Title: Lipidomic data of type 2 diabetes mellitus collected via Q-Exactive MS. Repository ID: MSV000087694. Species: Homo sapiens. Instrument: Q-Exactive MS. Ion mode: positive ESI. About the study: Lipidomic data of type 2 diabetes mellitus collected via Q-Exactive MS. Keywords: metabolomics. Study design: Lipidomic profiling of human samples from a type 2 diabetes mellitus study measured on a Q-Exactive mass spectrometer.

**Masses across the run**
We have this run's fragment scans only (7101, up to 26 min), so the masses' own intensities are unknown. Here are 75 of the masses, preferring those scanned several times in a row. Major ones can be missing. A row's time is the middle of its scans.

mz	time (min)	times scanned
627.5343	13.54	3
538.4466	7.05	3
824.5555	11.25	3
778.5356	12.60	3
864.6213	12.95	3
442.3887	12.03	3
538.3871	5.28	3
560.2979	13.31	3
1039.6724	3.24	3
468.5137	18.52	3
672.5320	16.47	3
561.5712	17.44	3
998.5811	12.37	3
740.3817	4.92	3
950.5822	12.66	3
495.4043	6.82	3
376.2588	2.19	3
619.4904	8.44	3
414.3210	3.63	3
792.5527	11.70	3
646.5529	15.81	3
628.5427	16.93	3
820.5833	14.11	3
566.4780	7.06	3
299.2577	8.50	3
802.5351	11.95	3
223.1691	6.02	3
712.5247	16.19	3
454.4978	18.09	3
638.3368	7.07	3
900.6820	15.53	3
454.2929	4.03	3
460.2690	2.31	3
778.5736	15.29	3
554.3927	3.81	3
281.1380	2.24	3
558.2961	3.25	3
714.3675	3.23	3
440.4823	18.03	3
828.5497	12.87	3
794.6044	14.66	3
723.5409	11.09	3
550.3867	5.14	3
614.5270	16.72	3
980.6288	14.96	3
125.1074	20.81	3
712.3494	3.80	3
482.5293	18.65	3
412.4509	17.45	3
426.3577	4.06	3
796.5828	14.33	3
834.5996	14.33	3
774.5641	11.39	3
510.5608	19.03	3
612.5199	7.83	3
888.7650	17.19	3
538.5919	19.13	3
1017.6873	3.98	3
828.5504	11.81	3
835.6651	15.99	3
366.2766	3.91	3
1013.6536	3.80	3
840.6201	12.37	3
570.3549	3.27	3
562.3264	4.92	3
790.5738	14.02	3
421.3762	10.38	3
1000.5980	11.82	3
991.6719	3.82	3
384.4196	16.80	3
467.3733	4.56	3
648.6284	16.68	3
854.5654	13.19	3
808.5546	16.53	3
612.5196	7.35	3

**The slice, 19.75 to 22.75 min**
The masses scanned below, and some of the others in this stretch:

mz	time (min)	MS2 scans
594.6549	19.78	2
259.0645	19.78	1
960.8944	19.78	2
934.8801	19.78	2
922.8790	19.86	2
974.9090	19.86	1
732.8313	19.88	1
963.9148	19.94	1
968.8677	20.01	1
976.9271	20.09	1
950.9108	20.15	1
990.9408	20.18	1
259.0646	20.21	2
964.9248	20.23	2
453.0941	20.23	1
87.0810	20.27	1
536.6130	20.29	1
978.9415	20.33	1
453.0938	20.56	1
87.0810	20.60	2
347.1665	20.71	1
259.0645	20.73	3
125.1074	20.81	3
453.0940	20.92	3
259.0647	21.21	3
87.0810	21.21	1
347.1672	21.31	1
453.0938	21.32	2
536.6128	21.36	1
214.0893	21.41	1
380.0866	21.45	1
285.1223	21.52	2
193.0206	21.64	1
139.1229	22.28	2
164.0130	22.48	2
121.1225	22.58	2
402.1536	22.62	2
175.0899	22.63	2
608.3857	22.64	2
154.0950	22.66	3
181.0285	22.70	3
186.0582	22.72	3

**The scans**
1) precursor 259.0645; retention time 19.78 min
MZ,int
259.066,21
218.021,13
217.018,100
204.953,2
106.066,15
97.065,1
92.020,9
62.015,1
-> Formula only (level 4): C12H10N4OS, [M+H]+.
Peak formulas, by exact mass:
  m/z 106.066 C7H8N+
  m/z 217.018 C9H5N4OS+ (loss of C3H6)
  m/z 259.066 precursor

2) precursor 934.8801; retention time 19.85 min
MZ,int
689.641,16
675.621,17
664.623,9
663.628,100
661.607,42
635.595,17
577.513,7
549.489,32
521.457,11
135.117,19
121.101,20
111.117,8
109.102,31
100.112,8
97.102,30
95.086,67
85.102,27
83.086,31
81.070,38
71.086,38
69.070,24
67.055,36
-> Ion formula probably C59H116NO6+.
Peak formulas, by exact mass:
  m/z 67.055 C5H7+
  m/z 69.070 C5H9+
  m/z 71.086 C5H11+
  m/z 81.070 C6H9+
  m/z 83.086 C6H11+
  m/z 85.102 C6H13+
  m/z 95.086 C7H11+
  m/z 97.102 C7H13+
  m/z 109.102 C8H13+
  m/z 111.117 C8H15+
  m/z 121.101 C9H13+
  m/z 135.117 C10H15+
  m/z 521.457 C33H61O4+
  m/z 549.489 C35H65O4+
  m/z 663.628 C43H83O4+

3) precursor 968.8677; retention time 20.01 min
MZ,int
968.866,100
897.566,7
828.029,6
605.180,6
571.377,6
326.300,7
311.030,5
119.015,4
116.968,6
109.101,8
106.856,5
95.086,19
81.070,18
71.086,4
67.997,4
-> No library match. Formula: undetermined. Fragments with one fitting formula: 109.101 C8H13+, 95.086 C7H11+, 81.070 C6H9+, 71.086 C5H11+.

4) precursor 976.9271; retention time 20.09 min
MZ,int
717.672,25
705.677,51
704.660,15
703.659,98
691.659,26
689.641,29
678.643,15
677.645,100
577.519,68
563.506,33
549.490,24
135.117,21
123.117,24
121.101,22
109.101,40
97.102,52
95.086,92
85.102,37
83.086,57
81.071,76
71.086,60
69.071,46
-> Level 3: TG 59:1 | C62H118O6 | [M+NH4]+.
Peak formulas, by exact mass:
  m/z 69.071 C5H9+
  m/z 71.086 C5H11+
  m/z 81.071 C6H9+
  m/z 83.086 C6H11+
  m/z 85.102 C6H13+
  m/z 95.086 C7H11+
  m/z 97.102 C7H13+
  m/z 109.101 C8H13+
  m/z 121.101 C9H13+
  m/z 123.117 C9H15+
  m/z 135.117 C10H15+
  m/z 549.490 C35H65O4+
  m/z 563.506 C36H67O4+
  m/z 577.519 C37H69O4+
  m/z 677.645 C44H85O4+
  m/z 678.643 C43H84NO4+
  m/z 691.659 C45H87O4+
  m/z 705.677 C46H89O4+

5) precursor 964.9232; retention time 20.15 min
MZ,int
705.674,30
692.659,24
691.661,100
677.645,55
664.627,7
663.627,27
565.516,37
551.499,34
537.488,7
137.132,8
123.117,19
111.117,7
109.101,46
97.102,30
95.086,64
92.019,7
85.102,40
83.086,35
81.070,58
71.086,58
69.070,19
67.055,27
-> The ion is C61H122NO6+. Estimated probability 0.99.
Peak formulas, by exact mass:
  m/z 67.055 C5H7+
  m/z 69.070 C5H9+
  m/z 71.086 C5H11+
  m/z 81.070 C6H9+
  m/z 83.086 C6H11+
  m/z 85.102 C6H13+
  m/z 95.086 C7H11+
  m/z 97.102 C7H13+
  m/z 109.101 C8H13+
  m/z 111.117 C8H15+
  m/z 123.117 C9H15+
  m/z 137.132 C10H17+
  m/z 537.488 C34H65O4+
  m/z 664.627 C42H82NO4+
  m/z 677.645 C44H85O4+
  m/z 691.661 C45H87O4+
  m/z 692.659 C44H86NO4+

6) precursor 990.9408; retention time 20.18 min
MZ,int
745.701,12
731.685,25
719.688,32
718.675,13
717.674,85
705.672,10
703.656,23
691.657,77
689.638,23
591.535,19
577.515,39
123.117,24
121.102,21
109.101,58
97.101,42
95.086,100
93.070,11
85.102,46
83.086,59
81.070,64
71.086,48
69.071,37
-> Ion formula probably C63H124NO6+.
Peak formulas, by exact mass:
  m/z 69.071 C5H9+
  m/z 71.086 C5H11+
  m/z 81.070 C6H9+
  m/z 83.086 C6H11+
  m/z 85.102 C6H13+
  m/z 93.070 C7H9+
  m/z 95.086 C7H11+
  m/z 97.101 C7H13+
  m/z 109.101 C8H13+
  m/z 121.102 C9H13+
  m/z 123.117 C9H15+
  m/z 591.535 C38H71O4+

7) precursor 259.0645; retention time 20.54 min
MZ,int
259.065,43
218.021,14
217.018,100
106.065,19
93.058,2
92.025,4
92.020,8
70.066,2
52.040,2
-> Formula only (level 4): ion C12H11N4OS+; adduct uncertain.
Peak formulas, by exact mass:
  m/z 106.065 C7H8N+
  m/z 217.018 C9H5N4OS+ (loss of C3H6)
  m/z 259.065 precursor

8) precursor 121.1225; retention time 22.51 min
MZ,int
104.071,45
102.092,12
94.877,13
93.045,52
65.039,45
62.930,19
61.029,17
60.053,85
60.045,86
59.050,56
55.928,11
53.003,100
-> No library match. Formula: undetermined.

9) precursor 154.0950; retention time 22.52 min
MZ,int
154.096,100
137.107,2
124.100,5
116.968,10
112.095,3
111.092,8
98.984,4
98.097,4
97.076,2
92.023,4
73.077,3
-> The ion is C5H13N3NaO+. Another ion of the same compound would help confirm this.

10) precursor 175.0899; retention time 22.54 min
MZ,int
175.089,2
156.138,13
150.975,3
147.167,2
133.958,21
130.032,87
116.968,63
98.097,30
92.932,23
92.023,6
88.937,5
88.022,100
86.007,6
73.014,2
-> C7H15N2OS+; most likely C7H14N2OS as [M+H]+. No structure assigned. Estimated probability 0.73.
Peak formulas, by exact mass:
  m/z 86.007 C3H4NS+ (loss of C4H11NO)
  m/z 88.022 C3H6NS+ (loss of C4H9NO)
  m/z 98.097 C6H12N+ (loss of CH3NOS)
  m/z 130.032 C5H8NOS+ (loss of C2H7N)
  m/z 175.089 precursor
Ranked candidates for C7H14N2OS [M+H]+:
  N,N-dimethylmorpholine-4-carbothioamide, CN(C)C(=S)N1CCOCC1 0.39
  something else 0.61

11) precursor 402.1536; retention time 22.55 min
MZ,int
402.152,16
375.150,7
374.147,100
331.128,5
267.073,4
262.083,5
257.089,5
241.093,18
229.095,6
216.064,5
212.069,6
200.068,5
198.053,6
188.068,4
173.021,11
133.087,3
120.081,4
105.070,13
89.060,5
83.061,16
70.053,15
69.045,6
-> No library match. Formula: undetermined. Fragments with one fitting formula: 105.070 C8H9+, 83.061 C4H7N2+, 69.045 C3H5N2+.

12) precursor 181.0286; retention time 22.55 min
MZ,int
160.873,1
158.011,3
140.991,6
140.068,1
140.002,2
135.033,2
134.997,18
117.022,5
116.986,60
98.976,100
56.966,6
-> Reads as inorganic or metal-containing ion. Estimated probability 0.80.

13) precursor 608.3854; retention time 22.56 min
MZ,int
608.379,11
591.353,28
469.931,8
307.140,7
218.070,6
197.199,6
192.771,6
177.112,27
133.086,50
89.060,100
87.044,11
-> [M+NH4]+ of C26H54O14; best candidate, uncertain: HO-PEG13-OH, OCCOCCOCCOCCOCCOCCOCCOCCOCCOCCOCCOCCOCCO. Estimated probability 0.69. Class: Organooxygen compounds.
Peak formulas, by exact mass:
  m/z 87.044 C4H7O2+
  m/z 89.060 C4H9O2+
  m/z 133.086 C6H13O3+
  m/z 177.112 C8H17O4+
  m/z 307.140 C13H23O8+
Ranked candidates for C26H54O14 [M+NH4]+:
  HO-PEG13-OH, OCCOCCOCCOCCOCCOCCOCCOCCOCCOCCOCCOCCOCCO 0.69
  something else 0.31

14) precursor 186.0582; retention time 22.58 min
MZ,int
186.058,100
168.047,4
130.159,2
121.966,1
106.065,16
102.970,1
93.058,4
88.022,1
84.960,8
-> Ion formula probably C8H12NO2S+. May be an in-source fragment. Estimated probability 0.76.
Peak formulas, by exact mass:
  m/z 88.022 C3H6NS+ (loss of C5H6O2)
  m/z 93.058 C6H7N+•
  m/z 106.065 C7H8N+ (loss of CH4O2S)
  m/z 168.047 C8H10NOS+ (loss of H2O)
  m/z 186.058 precursor

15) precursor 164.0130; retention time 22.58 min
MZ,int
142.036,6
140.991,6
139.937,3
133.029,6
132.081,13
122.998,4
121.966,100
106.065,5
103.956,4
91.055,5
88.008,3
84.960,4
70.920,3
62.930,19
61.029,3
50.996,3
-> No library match. Formula: undetermined. Neutral losses: C3H6 to 121.966.

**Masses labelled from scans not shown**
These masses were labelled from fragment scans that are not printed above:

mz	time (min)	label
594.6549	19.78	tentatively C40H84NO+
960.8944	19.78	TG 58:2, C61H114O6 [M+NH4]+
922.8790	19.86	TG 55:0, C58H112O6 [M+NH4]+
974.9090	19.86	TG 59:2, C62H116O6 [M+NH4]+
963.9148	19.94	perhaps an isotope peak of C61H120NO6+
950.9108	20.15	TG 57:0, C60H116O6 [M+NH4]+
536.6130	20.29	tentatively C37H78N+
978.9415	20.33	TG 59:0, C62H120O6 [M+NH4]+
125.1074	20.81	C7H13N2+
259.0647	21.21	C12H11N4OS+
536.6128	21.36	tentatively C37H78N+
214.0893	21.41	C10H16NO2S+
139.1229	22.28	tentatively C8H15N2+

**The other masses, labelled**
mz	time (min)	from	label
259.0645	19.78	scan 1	probably C12H10N4OS [M+H]+
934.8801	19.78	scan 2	tentatively C59H116NO6+
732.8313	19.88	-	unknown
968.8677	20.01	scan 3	unknown
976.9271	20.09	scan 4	TG 59:1, C62H118O6 [M+NH4]+
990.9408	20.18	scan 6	tentatively C63H124NO6+
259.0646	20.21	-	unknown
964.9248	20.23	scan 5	C61H122NO6+
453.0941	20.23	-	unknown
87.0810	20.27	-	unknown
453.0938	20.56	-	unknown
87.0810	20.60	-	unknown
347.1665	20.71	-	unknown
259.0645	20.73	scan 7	C12H11N4OS+
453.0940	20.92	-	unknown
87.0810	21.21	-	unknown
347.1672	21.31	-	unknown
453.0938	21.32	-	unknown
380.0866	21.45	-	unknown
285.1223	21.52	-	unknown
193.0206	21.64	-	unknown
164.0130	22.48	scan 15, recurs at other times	unknown (perhaps background, or a peak's tail)
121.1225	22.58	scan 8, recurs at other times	unknown (perhaps background, or a peak's tail)
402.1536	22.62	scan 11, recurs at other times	unknown (perhaps background, or a peak's tail)
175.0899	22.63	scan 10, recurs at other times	probably C7H14N2OS [M+H]+ (perhaps background, or a peak's tail)
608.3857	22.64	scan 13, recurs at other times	tentatively HO-PEG13-OH, C26H54O14 [M+NH4]+, usually a lab contaminant (perhaps background, or a peak's tail)
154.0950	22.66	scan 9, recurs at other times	probably C5H13N3NaO+ (perhaps background, or a peak's tail)
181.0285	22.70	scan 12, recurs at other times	probably an inorganic or metal-containing ion (perhaps background, or a peak's tail)
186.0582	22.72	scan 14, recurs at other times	tentatively C8H12NO2S+ (perhaps background, or a peak's tail)